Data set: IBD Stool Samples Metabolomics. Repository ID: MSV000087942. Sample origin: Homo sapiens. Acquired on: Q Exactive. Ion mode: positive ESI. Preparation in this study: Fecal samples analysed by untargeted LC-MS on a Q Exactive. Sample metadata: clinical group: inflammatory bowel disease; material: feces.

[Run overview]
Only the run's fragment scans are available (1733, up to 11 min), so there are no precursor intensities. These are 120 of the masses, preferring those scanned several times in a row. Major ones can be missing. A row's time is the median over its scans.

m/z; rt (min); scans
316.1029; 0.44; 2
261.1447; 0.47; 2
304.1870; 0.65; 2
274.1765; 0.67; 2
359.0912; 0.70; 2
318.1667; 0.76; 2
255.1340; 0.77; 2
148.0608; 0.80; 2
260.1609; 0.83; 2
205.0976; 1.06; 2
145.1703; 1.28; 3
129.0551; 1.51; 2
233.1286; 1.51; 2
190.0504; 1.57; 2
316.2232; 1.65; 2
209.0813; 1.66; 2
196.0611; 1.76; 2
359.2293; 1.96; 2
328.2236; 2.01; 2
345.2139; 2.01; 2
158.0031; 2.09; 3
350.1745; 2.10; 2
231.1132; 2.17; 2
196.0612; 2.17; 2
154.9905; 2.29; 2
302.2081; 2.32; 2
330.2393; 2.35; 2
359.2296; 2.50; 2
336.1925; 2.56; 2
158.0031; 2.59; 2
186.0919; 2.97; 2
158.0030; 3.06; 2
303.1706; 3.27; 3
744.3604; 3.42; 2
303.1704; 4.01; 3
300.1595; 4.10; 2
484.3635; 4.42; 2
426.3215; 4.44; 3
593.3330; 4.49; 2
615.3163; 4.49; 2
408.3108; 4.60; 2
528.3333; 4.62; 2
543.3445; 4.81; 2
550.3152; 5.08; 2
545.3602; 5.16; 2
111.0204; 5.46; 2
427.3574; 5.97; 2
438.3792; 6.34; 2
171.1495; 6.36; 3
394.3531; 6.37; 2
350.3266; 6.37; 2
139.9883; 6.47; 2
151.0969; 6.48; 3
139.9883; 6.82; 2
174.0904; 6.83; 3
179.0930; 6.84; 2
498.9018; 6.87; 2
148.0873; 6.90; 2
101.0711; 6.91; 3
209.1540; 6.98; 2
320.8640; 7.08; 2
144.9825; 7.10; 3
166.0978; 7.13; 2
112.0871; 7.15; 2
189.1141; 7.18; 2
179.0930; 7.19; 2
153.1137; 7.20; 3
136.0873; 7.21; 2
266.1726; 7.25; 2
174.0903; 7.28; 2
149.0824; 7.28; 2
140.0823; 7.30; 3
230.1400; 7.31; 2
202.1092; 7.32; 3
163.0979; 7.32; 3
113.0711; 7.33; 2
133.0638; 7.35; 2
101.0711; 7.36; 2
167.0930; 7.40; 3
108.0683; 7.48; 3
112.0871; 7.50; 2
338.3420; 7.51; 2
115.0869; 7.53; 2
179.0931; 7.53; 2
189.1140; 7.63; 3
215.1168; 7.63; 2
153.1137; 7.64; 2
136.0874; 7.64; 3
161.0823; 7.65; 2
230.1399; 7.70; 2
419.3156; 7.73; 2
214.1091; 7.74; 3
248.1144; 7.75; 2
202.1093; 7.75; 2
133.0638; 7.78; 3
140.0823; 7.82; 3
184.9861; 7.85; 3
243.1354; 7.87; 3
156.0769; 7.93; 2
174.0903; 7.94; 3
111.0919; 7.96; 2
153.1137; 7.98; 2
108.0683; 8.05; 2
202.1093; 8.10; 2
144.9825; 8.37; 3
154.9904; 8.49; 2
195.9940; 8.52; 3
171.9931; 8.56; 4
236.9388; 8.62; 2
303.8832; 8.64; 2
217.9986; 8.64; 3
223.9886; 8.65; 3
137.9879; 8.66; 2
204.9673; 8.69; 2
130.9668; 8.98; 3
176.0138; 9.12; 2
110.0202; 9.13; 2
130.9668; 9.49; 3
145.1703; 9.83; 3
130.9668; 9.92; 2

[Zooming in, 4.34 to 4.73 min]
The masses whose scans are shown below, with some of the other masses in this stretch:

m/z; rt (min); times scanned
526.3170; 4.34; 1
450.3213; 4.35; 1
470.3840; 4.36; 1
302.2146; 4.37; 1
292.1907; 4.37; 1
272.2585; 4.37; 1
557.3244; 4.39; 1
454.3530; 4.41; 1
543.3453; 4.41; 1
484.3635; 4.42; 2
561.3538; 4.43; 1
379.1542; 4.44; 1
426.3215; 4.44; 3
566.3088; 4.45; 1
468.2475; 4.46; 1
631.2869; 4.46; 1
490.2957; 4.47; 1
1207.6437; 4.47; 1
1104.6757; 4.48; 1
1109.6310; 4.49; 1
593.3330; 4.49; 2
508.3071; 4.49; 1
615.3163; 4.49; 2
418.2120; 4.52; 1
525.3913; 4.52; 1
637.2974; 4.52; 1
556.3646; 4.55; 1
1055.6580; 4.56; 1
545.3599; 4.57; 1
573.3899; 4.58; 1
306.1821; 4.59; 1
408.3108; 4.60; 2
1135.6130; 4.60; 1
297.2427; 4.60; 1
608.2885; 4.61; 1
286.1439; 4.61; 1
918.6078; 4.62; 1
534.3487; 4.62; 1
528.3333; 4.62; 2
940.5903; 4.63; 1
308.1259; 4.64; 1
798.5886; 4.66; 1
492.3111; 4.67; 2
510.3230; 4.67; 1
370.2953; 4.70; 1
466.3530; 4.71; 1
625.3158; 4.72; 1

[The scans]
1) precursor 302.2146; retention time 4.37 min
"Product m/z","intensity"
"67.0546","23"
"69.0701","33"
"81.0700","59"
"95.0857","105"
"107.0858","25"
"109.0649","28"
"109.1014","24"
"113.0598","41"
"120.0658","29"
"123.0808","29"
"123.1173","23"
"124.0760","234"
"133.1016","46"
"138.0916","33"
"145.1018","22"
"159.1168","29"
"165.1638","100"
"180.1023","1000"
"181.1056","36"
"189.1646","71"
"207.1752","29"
Tentative composition C16H32NO2S+. This scan alone may not settle the call. Some main peaks are unassigned, so the spectrum may be mixed.

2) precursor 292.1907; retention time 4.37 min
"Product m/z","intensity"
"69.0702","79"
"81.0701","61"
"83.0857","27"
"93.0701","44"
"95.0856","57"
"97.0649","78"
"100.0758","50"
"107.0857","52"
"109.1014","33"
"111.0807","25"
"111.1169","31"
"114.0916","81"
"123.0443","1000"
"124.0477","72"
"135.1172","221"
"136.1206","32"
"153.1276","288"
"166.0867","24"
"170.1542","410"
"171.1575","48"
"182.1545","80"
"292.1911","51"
Tentatively N-[(3,4-dihydroxyphenyl)methyl]-8-methylnon-6-enamide, CC(C)C=CCCCCC(=O)NCc1ccc(O)c(O)c1 (C17H25NO3, [M+H]+). Confidence 0.61.
Chance of each structure for C17H25NO3 [M+H]+:
61% N-[(3,4-dihydroxyphenyl)methyl]-8-methylnon-6-enamide, CC(C)C=CCCCCC(=O)NCc1ccc(O)c(O)c1
39% something else
Annotated peaks:
m/z 292.1911 C17H26NO3+ precursor
m/z 182.1545 C11H20NO+
m/z 170.1542 C10H20NO+
m/z 153.1276 C10H17O+
m/z 135.1172 C10H15+
m/z 123.0443 C7H7O2+
m/z 114.0916 C6H12NO+
m/z 107.0857 C8H11+
m/z 100.0758 C5H10NO+
m/z 97.0649 C6H9O+
m/z 95.0856 C7H11+
m/z 93.0701 C7H9+
m/z 81.0701 C6H9+
m/z 69.0702 C5H9+

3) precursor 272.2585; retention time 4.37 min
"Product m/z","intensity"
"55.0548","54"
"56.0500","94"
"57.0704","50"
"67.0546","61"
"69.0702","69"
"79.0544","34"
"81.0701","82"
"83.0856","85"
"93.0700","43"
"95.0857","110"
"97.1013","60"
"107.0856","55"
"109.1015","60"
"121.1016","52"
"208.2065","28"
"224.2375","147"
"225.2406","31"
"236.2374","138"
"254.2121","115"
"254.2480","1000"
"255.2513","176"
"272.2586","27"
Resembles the [M+H]+ spectrum of SPB 17:1;O2 (m/z 286.2741); the precursor differs by -CH2. (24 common, 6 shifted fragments) Ion C16H34NO2+, neutral C16H33NO2. Most simply one CH2 fewer (demethylated form or lower homolog), position undetermined. The formula is firmer than the structure.
Annotated peaks:
m/z 272.2586 C16H34NO2+ precursor
m/z 254.2480 C16H32NO+
m/z 236.2374 C16H30N+
m/z 224.2375 C15H30N+
m/z 208.2065 C14H26N+
m/z 121.1016 C9H13+
m/z 109.1015 C8H13+
m/z 107.0856 C8H11+
m/z 97.1013 C7H13+
m/z 95.0857 C7H11+
m/z 93.0700 C7H9+
m/z 83.0856 C6H11+
m/z 81.0701 C6H9+
m/z 79.0544 C6H7+
m/z 69.0702 C5H9+
m/z 67.0546 C5H7+
m/z 57.0704 C4H9+
m/z 56.0500 C3H6N+
m/z 55.0548 C4H7+

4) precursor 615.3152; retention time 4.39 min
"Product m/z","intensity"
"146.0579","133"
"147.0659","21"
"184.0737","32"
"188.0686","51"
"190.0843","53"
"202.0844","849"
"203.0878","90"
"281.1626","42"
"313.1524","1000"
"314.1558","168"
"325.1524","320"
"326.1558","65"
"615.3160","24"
[M+Na]+ of C33H44N4O6, probably Urobilinogen, CCC1=C(C)C(Cc2[nH]c(Cc3[nH]c(CC4NC(=O)C(C)=C4CC)c(C)c3CCC(=O)O)c(CCC(=O)O)c2C)NC1=O. Confidence 0.73. Class: Tetrapyrroles and derivatives.
Chance of each structure for C33H44N4O6 [M+Na]+:
73% Urobilinogen, CCC1=C(C)C(Cc2[nH]c(Cc3[nH]c(CC4NC(=O)C(C)=C4CC)c(C)c3CCC(=O)O)c(CCC(=O)O)c2C)NC1=O
8% CCC1=C(C)C(Cc2[nH]c(Cc3[nH]c(CC4NC(=O)C(CC)=C4C)c(C)c3CCC(=O)O)c(CCC(=O)O)c2C)NC1=O
19% something else
Annotated peaks:
m/z 615.3160 C33H44N4NaO6+ precursor
m/z 325.1524 C17H22N2NaO3+
m/z 313.1524 C16H22N2NaO3+
m/z 281.1626 C16H22N2NaO+
m/z 202.0844 C10H13NNaO2+
m/z 190.0843 C9H13NNaO2+
m/z 188.0686 C9H11NNaO2+
m/z 146.0579 C7H9NNaO+

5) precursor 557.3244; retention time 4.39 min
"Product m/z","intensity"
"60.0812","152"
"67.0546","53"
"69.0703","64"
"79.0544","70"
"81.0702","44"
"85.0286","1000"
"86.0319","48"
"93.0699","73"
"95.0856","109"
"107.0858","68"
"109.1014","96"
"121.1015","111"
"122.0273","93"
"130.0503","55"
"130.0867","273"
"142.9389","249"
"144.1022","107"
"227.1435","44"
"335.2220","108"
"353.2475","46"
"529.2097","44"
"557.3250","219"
Low-mass fragments fit 144.1022 C7H14NO2+, 130.0867 C6H12NO2+, 130.0503 C5H8NO3+, 121.1015 C9H13+, 109.1014 C8H13+, 107.0858 C8H11+, 95.0856 C7H11+, 93.0699 C7H9+, 85.0286 C4H5O2+, 79.0544 C6H7+, 69.0703 C5H9+, 67.0546 C5H7+, 60.0812 C3H10N+. No formula scored well. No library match.

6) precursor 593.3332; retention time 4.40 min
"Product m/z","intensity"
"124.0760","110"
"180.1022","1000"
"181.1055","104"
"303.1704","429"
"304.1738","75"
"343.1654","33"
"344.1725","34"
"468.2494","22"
Elutes with scan 4, and the two masses fit one molecule, C33H44N4O6, as [M+Na]+ there and [M+H]+ here. Tentatively Urobilinogen, CCC1=C(C)C(Cc2[nH]c(Cc3[nH]c(CC4NC(=O)C(C)=C4CC)c(C)c3CCC(=O)O)c(CCC(=O)O)c2C)NC1=O (C33H44N4O6, [M+H]+). Confidence 0.65. Class: Tetrapyrroles and derivatives.
Chance of each structure for C33H44N4O6 [M+H]+:
65% Urobilinogen, CCC1=C(C)C(Cc2[nH]c(Cc3[nH]c(CC4NC(=O)C(C)=C4CC)c(C)c3CCC(=O)O)c(CCC(=O)O)c2C)NC1=O
6% CCC1=C(C)C(Cc2[nH]c(Cc3[nH]c(CC4NC(=O)C(CC)=C4C)c(C)c3CCC(=O)O)c(CCC(=O)O)c2C)NC1=O
29% something else
Annotated peaks:
m/z 303.1704 C17H23N2O3+
m/z 180.1022 C10H14NO2+
m/z 124.0760 C7H10NO+

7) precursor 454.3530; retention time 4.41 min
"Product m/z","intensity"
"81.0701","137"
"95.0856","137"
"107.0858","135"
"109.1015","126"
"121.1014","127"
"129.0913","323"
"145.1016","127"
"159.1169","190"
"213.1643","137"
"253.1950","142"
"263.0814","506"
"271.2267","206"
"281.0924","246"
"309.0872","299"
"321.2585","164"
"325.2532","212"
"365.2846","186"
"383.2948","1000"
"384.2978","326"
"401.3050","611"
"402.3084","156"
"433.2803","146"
Likely formula C26H44O5 ([M+NH4]+, ion C26H48NO5+). Confidence 0.81. Class: Steroids and steroid derivatives.
Annotated peaks:
m/z 401.3050 C26H41O3+
m/z 383.2948 C26H39O2+
m/z 365.2846 C26H37O+
m/z 325.2532 C23H33O+
m/z 321.2585 C24H33+
m/z 271.2267 C16H31O3+
m/z 213.1643 C16H21+
m/z 159.1169 C12H15+
m/z 145.1016 C11H13+
m/z 129.0913 C7H13O2+
m/z 121.1014 C9H13+
m/z 109.1015 C8H13+
m/z 107.0858 C8H11+
m/z 95.0856 C7H11+
m/z 81.0701 C6H9+

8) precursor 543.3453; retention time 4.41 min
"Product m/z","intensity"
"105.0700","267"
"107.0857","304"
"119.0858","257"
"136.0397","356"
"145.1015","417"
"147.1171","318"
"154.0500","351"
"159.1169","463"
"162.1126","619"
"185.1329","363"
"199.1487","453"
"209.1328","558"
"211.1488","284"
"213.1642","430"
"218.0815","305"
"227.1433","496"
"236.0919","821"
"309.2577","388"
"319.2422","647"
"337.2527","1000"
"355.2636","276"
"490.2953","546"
Level 3: related to the [M+NH4]+ ion of a known compound, CC(CCC(=O)NCCS(=O)(=O)O)C1CCC2C3CCC4CC(O)CCC4(C)C3CC(=O)C12C, with +C2H4 (+28.0313 Da). 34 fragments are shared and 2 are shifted. Ion C28H51N2O6S+, neutral C28H47NO6S. The scaffold is a hypothesis.
Annotated peaks:
m/z 337.2527 C16H37N2O3S+
m/z 319.2422 C16H35N2O2S+
m/z 236.0919 C12H14NO4+
m/z 227.1433 C16H19O+
m/z 213.1642 C16H21+
m/z 211.1488 C16H19+
m/z 199.1487 C15H19+
m/z 185.1329 C14H17+
m/z 159.1169 C12H15+
m/z 154.0500 C7H8NO3+
m/z 147.1171 C11H15+
m/z 145.1015 C11H13+
m/z 119.0858 C9H11+
m/z 107.0857 C8H11+
m/z 105.0700 C8H9+

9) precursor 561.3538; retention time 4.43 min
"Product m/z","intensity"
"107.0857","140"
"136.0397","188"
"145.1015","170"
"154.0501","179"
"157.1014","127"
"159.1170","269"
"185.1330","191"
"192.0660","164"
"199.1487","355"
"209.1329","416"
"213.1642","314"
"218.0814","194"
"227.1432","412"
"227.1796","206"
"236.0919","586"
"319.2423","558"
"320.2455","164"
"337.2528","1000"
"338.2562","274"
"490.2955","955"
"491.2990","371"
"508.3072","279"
Likely formula C31H45NO7 ([M+NH4]+, ion C31H49N2O7+). Confidence 0.97. Class: Steroids and steroid derivatives.
Chance of each structure for C31H45NO7 [M+NH4]+:
15% CC(CCC(=O)Nc1ccc(O)c(C(=O)O)c1)C1CCC2C3C(O)CC4CC(O)CCC4(C)C3CC(O)C12C (in silico)
85% something else
Annotated peaks:
m/z 508.3072 C31H42NO5+
m/z 490.2955 C31H40NO4+
m/z 337.2528 C24H33O+
m/z 319.2423 C24H31+
m/z 236.0919 C12H14NO4+
m/z 227.1796 C17H23+
m/z 227.1432 C16H19O+
m/z 218.0814 C12H12NO3+
m/z 213.1642 C16H21+
m/z 209.1329 C16H17+
m/z 199.1487 C15H19+
m/z 192.0660 C10H10NO3+
m/z 185.1330 C14H17+
m/z 159.1170 C12H15+
m/z 157.1014 C12H13+
m/z 154.0501 C7H8NO3+
m/z 145.1015 C11H13+
m/z 136.0397 C7H6NO2+
m/z 107.0857 C8H11+

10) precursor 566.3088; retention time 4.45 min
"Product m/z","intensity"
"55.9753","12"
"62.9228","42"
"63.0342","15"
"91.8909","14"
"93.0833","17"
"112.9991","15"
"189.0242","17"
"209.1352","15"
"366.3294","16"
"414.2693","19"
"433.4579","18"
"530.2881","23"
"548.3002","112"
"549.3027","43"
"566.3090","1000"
Appears at about the same time as scan 9, and the two masses fit one molecule, C31H45NO7, as [M+NH4]+ there and [M+Na]+ here. The ion is then C31H45NNaO7+.

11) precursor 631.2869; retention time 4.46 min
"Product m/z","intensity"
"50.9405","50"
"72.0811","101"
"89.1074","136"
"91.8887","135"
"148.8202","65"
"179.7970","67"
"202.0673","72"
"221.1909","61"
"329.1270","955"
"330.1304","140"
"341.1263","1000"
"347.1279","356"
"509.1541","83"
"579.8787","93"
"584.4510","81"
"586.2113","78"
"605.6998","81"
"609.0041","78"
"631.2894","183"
Low-mass fragments fit 89.1074 C4H13N2+, 72.0811 C4H10N+. No formula scored well. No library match.

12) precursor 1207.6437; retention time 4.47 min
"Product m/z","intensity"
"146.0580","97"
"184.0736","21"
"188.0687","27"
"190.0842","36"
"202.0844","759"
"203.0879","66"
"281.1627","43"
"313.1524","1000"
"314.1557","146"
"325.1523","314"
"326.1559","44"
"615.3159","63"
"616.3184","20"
Elutes with scan 4, and together they fit one molecule, C33H44N4O6, as [M+Na]+ there and [2M+Na]+ here. So this ion is probably C66H88N8NaO12+.
Annotated peaks:
m/z 281.1627 C16H22N2NaO+
m/z 146.0580 C7H9NNaO+

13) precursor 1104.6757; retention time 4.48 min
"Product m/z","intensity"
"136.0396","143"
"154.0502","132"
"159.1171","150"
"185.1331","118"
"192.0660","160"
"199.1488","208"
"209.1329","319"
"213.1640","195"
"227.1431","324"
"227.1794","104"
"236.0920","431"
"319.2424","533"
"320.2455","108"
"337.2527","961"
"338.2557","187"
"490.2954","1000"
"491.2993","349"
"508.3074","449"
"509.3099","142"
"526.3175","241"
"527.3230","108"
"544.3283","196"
Comes out with scan 9, and the two masses fit one molecule, C31H45NO7, as [M+NH4]+ there and [2M+NH4]+ here. The ion is then C62H94N3O14+.
Annotated peaks:
m/z 508.3074 C31H42NO5+
m/z 490.2954 C31H40NO4+
m/z 337.2527 C24H33O+
m/z 319.2424 C24H31+
m/z 236.0920 C12H14NO4+
m/z 227.1794 C17H23+
m/z 227.1431 C16H19O+
m/z 213.1640 C16H21+
m/z 209.1329 C16H17+
m/z 199.1488 C15H19+
m/z 192.0660 C10H10NO3+
m/z 185.1331 C14H17+
m/z 159.1171 C12H15+
m/z 154.0502 C7H8NO3+
m/z 136.0396 C7H6NO2+

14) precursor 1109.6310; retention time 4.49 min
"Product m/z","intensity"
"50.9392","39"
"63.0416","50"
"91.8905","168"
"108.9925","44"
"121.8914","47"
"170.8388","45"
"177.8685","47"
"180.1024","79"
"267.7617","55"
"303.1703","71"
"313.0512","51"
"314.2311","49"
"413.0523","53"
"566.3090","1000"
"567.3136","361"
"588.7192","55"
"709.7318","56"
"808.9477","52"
Appears at about the same time as scan 9, and the two masses fit one molecule, C31H45NO7, as [M+NH4]+ there and [2M+Na]+ here. That would make the ion C62H90N2NaO14+.

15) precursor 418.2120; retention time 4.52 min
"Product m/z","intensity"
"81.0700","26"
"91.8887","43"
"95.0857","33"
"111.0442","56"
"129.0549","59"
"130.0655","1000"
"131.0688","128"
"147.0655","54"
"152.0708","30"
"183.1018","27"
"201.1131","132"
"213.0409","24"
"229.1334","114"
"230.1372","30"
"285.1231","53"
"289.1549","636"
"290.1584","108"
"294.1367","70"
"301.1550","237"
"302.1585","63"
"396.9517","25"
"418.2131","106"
Likely formula C25H27N3O3 ([M+H]+, ion C25H28N3O3+). Confidence 0.86.
Annotated peaks:
m/z 418.2131 C25H28N3O3+ precursor
m/z 301.1550 C17H21N2O3+
m/z 289.1549 C16H21N2O3+
m/z 285.1231 C16H17N2O3+
m/z 229.1334 C14H17N2O+
m/z 130.0655 C9H8N+
m/z 129.0549 C6H9O3+
m/z 111.0442 C6H7O2+

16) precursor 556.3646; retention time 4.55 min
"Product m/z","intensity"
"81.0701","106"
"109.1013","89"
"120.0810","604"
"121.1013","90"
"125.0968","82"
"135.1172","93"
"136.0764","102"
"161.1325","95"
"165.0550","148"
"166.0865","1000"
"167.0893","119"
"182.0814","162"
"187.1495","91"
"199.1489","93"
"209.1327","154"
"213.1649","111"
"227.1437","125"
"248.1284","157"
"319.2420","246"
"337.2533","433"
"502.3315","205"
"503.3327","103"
Likely formula C33H49NO6 ([M+H]+, ion C33H50NO6+). Confidence 0.96. Class: Steroids and steroid derivatives.
Chance of each structure for C33H49NO6 [M+H]+:
26% Phe-CA, CC(CCC(=O)NC(Cc1ccccc1)C(=O)O)C1CCC2C3C(O)CC4CC(O)CCC4(C)C3CC(O)C12C
12% Tyr-HDCA, CC(CCC(=O)NC(Cc1ccc(O)cc1)C(=O)O)C1CCC2C3CC(O)C4CC(O)CCC4(C)C3CCC12C (in silico)
62% something else
Annotated peaks:
m/z 502.3315 C33H44NO3+
m/z 337.2533 C24H33O+
m/z 319.2420 C24H31+
m/z 248.1284 C14H18NO3+
m/z 227.1437 C16H19O+
m/z 213.1649 C16H21+
m/z 209.1327 C16H17+
m/z 199.1489 C15H19+
m/z 187.1495 C14H19+
m/z 182.0814 C9H12NO3+
m/z 166.0865 C9H12NO2+
m/z 165.0550 C9H9O3+
m/z 161.1325 C12H17+
m/z 136.0764 C8H10NO+
m/z 135.1172 C10H15+
m/z 125.0968 C8H13O+
m/z 121.1013 C9H13+
m/z 120.0810 C8H10N+
m/z 109.1013 C8H13+
m/z 81.0701 C6H9+

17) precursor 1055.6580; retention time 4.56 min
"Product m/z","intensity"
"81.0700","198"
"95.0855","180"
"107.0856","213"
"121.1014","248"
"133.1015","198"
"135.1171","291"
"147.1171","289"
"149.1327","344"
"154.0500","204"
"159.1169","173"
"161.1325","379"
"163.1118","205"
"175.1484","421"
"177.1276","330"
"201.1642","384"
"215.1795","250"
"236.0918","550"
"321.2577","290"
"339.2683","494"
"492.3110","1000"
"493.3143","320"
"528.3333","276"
Tentative composition C62H91N2O12+. Confidence 0.86. Class: Steroids and steroid derivatives.
Chance of each structure for C31H45NO6 [2M+H]+:
12% CC(CCC(=O)Nc1ccc(O)c(C(=O)O)c1)C1CCC2C3CCC4CC(O)CCC4(C)C3CC(O)C12C (in silico)
6% CC(CCC(=O)Nc1ccc(O)c(C(=O)O)c1)C1CCC2C3C(O)CC4CC(O)CCC4(C)C3CCC12C
4% CC(CCC(=O)c1ccc(O)c(C(=O)O)c1N)C1CCC2C3C(O)CC4CC(O)CCC4(C)C3CCC12C
78% something else
Annotated peaks:
m/z 492.3110 C31H42NO4+
m/z 339.2683 C24H35O+
m/z 321.2577 C24H33+
m/z 236.0918 C12H14NO4+
m/z 215.1795 C16H23+
m/z 201.1642 C15H21+
m/z 177.1276 C12H17O+
m/z 175.1484 C13H19+
m/z 163.1118 C11H15O+
m/z 161.1325 C12H17+
m/z 159.1169 C12H15+
m/z 154.0500 C7H8NO3+
m/z 149.1327 C11H17+
m/z 147.1171 C11H15+
m/z 135.1171 C10H15+
m/z 133.1015 C10H13+
m/z 121.1014 C9H13+
m/z 107.0856 C8H11+
m/z 95.0855 C7H11+
m/z 81.0700 C6H9+

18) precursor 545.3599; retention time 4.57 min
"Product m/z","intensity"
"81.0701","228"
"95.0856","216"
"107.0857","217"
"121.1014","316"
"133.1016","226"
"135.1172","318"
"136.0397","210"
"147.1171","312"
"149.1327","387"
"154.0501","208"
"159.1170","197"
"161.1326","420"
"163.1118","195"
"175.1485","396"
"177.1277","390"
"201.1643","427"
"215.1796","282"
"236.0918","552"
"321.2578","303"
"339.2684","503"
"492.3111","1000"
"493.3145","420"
[M+NH4]+ of C31H45NO6; a weak lead is CC(CCC(=O)Nc1ccc(O)c(C(=O)O)c1)C1CCC2C3C(O)CC4CC(O)CCC4(C)C3CCC12C or something close to it. Confidence 0.51. Class: Steroids and steroid derivatives.
Chance of each structure for C31H45NO6 [M+NH4]+:
39% CC(CCC(=O)Nc1ccc(O)c(C(=O)O)c1)C1CCC2C3C(O)CC4CC(O)CCC4(C)C3CCC12C
61% something else
Annotated peaks:
m/z 492.3111 C31H42NO4+
m/z 339.2684 C24H35O+
m/z 321.2578 C24H33+
m/z 236.0918 C12H14NO4+
m/z 215.1796 C16H23+
m/z 201.1643 C15H21+
m/z 177.1277 C12H17O+
m/z 175.1485 C13H19+
m/z 163.1118 C11H15O+
m/z 161.1326 C12H17+
m/z 159.1170 C12H15+
m/z 154.0501 C7H8NO3+
m/z 149.1327 C11H17+
m/z 147.1171 C11H15+
m/z 136.0397 C7H6NO2+
m/z 135.1172 C10H15+
m/z 133.1016 C10H13+
m/z 121.1014 C9H13+
m/z 107.0857 C8H11+
m/z 95.0856 C7H11+
m/z 81.0701 C6H9+

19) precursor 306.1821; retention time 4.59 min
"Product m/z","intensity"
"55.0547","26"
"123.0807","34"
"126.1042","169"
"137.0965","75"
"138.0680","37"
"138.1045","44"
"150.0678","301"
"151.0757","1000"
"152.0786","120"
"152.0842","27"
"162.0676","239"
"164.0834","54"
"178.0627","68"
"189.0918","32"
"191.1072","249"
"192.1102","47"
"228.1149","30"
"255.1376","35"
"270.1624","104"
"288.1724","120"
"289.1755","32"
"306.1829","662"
Mass differences fit H2O to 288.1724, 2 H2O to 270.1624. Low-mass fragments fit 151.0757 C9H11O2+, 137.0965 C9H13O+. Tentative formulas, best first: C16H24N3O3+, score 0.09. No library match.

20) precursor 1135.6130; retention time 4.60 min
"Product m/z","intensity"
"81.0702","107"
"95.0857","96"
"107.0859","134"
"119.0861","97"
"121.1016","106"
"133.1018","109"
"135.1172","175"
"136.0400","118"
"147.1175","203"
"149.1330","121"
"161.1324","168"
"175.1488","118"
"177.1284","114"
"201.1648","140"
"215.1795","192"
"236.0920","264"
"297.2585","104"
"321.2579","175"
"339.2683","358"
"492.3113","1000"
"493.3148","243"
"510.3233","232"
Low-mass fragments fit 161.1324 C12H17+, 149.1330 C11H17+, 147.1175 C11H15+, 135.1172 C10H15+, 133.1018 C10H13+, 121.1016 C9H13+, 119.0861 C9H11+, 107.0859 C8H11+, 95.0857 C7H11+, 81.0702 C6H9+. No formula scored well. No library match.

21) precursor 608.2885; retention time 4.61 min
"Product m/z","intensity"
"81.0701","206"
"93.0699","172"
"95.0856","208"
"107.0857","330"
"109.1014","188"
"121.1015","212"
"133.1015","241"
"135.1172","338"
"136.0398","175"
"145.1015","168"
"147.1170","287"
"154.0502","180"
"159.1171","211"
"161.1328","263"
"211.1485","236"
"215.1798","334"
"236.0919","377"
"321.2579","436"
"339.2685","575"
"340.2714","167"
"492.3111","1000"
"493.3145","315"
Likely formula C31H45NO9S ([M+H]+, ion C31H46NO9S+). Confidence 0.91.
Chance of each structure for C31H45NO9S [M+H]+:
21% CC(CCC(=O)Nc1ccc(O)c(C(=O)O)c1)C1CCC2C3CCC4CC(OS(=O)(=O)O)CCC4(C)C3CC(O)C12C (in silico)
79% something else
Annotated peaks:
m/z 339.2685 C24H35O+
m/z 321.2579 C24H33+
m/z 236.0919 C12H14NO4+
m/z 215.1798 C16H23+
m/z 211.1485 C16H19+
m/z 161.1328 C12H17+
m/z 159.1171 C12H15+
m/z 154.0502 C7H8NO3+
m/z 147.1170 C11H15+
m/z 145.1015 C11H13+
m/z 136.0398 C7H6NO2+
m/z 135.1172 C10H15+
m/z 133.1015 C10H13+
m/z 121.1015 C9H13+
m/z 109.1014 C8H13+
m/z 107.0857 C8H11+
m/z 95.0856 C7H11+
m/z 93.0699 C7H9+
m/z 81.0701 C6H9+

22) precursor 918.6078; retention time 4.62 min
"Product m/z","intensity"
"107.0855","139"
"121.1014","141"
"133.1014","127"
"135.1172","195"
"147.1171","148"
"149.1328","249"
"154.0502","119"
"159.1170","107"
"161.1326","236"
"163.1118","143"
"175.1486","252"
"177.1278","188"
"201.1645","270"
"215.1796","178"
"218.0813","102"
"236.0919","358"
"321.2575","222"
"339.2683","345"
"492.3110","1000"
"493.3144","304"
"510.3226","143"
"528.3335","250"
Low-mass fragments fit 163.1118 C11H15O+, 161.1326 C12H17+, 159.1170 C12H15+, 154.0502 C7H8NO3+, 149.1328 C11H17+, 147.1171 C11H15+, 135.1172 C10H15+, 133.1014 C10H13+, 121.1014 C9H13+, 107.0855 C8H11+. No formula scored well. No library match.

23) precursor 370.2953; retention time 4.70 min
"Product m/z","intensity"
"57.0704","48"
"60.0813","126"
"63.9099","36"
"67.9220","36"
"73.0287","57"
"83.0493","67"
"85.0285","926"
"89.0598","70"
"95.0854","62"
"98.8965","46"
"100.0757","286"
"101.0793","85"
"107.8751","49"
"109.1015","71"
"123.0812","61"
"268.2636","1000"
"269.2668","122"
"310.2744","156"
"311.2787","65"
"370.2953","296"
Composition C21H40NO4+; not identified further. Confidence 1.00. Class: Fatty Acyls.
Annotated peaks:
m/z 370.2953 C21H40NO4+ precursor
m/z 310.2744 C19H36NO2+
m/z 268.2636 C17H34NO+
m/z 123.0812 C8H11O+
m/z 109.1015 C8H13+
m/z 100.0757 C5H10NO+
m/z 95.0854 C7H11+
m/z 85.0285 C4H5O2+
m/z 83.0493 C5H7O+
m/z 73.0287 C3H5O2+
m/z 60.0813 C3H10N+
m/z 57.0704 C4H9+

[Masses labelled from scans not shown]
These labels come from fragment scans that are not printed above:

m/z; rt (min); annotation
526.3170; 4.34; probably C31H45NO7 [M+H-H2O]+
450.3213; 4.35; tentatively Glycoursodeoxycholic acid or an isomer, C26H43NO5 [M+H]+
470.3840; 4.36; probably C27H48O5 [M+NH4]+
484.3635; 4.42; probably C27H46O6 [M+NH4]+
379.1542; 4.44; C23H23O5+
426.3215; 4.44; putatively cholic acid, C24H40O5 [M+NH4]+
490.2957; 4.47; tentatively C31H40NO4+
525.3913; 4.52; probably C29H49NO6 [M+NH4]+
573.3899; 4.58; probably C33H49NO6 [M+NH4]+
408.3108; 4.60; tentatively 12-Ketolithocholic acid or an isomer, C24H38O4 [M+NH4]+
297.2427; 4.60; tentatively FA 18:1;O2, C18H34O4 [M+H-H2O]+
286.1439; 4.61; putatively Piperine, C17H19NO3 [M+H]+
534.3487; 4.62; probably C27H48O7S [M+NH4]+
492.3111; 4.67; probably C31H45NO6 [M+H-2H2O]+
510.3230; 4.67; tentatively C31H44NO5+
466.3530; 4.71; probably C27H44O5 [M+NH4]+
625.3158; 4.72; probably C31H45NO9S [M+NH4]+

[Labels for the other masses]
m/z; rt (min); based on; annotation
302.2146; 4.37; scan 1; tentatively C16H32NO2S+ (the spectrum may be mixed)
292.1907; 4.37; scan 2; tentatively N-[(3,4-dihydroxyphenyl)methyl]-8-methylnon-6-enamide, C17H25NO3 [M+H]+
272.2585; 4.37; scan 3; probably C16H33NO2 [M+H]+
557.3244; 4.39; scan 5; unknown
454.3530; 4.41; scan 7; probably C26H44O5 [M+NH4]+
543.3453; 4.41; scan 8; probably C28H47NO6S [M+NH4]+
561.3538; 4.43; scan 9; probably C31H45NO7 [M+NH4]+
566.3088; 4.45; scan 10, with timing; probably [M+Na]+ of the molecule that gives 561.3538 (C31H45NO7)
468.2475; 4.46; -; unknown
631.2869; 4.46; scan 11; unknown
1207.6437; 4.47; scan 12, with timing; probably [2M+Na]+ of the molecule that gives 615.3163 (likely Urobilinogen)
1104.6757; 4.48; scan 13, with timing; probably [2M+NH4]+ of the molecule that gives 561.3538 (C31H45NO7)
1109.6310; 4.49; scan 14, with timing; probably [2M+Na]+ of the molecule that gives 561.3538 (C31H45NO7)
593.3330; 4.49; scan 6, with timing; probably [M+H]+ of the molecule that gives 615.3163 (likely Urobilinogen)
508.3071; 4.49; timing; probably [M+H-2H2O]+ of the molecule that gives 561.3538 (C31H45NO7)
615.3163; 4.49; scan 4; likely Urobilinogen, C33H44N4O6 [M+Na]+
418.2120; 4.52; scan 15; probably C25H27N3O3 [M+H]+
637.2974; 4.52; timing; probably [M+2Na-H]+ of the molecule that gives 615.3163 (likely Urobilinogen)
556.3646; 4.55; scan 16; probably C33H49NO6 [M+H]+
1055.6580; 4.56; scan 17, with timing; probably [2M+H]+ of the molecule that gives 545.3599 (C31H45NO6)
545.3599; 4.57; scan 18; tentatively CC(CCC(=O)Nc1ccc(O)c(C(=O)O)c1)C1CCC2C3C(O)CC4CC(O)CCC4(C)C3CCC12C or an isomer, C31H45NO6 [M+NH4]+
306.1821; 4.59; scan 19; unknown
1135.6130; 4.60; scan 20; unknown
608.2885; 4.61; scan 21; probably C31H45NO9S [M+H]+
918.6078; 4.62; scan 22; unknown
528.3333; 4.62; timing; probably [M+H]+ of the molecule that gives 545.3599 (C31H45NO6)
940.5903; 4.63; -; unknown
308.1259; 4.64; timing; probably [M+Na]+ of the molecule that gives 286.1439 (putatively Piperine)
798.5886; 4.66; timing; probably [2M+NH4]+ of the molecule that gives 408.3108 (tentatively 12-Ketolithocholic acid or an isomer)
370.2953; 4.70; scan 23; C21H40NO4+

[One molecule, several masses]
- At 4.43 min, 5 masses probably come from one molecule, C31H45NO7: 561.3538 [M+NH4]+, 566.3088 [M+Na]+, 508.3071 [M+H-2H2O]+, 1109.6310 [2M+Na]+ and 1104.6757 [2M+NH4]+.
- At 4.49 min, 4 masses probably come from one molecule, likely Urobilinogen (C33H44N4O6): 615.3163 [M+Na]+, 593.3330 [M+H]+, 637.2974 [M+2Na-H]+ and 1207.6437 [2M+Na]+.
- At 4.57 min, 3 masses probably come from one molecule, tentatively CC(CCC(=O)Nc1ccc(O)c(C(=O)O)c1)C1CCC2C3C(O)CC4CC(O)CCC4(C)C3CCC12C or an isomer (C31H45NO6): 545.3599 [M+NH4]+, 528.3333 [M+H]+ and 1055.6580 [2M+H]+.
- At 4.60 min, 2 masses probably come from one molecule, tentatively 12-Ketolithocholic acid or an isomer (C24H38O4): 408.3108 [M+NH4]+ and 798.5886 [2M+NH4]+.
- At 4.61 min, 2 masses probably come from one molecule, putatively Piperine (C17H19NO3): 286.1439 [M+H]+ and 308.1259 [M+Na]+.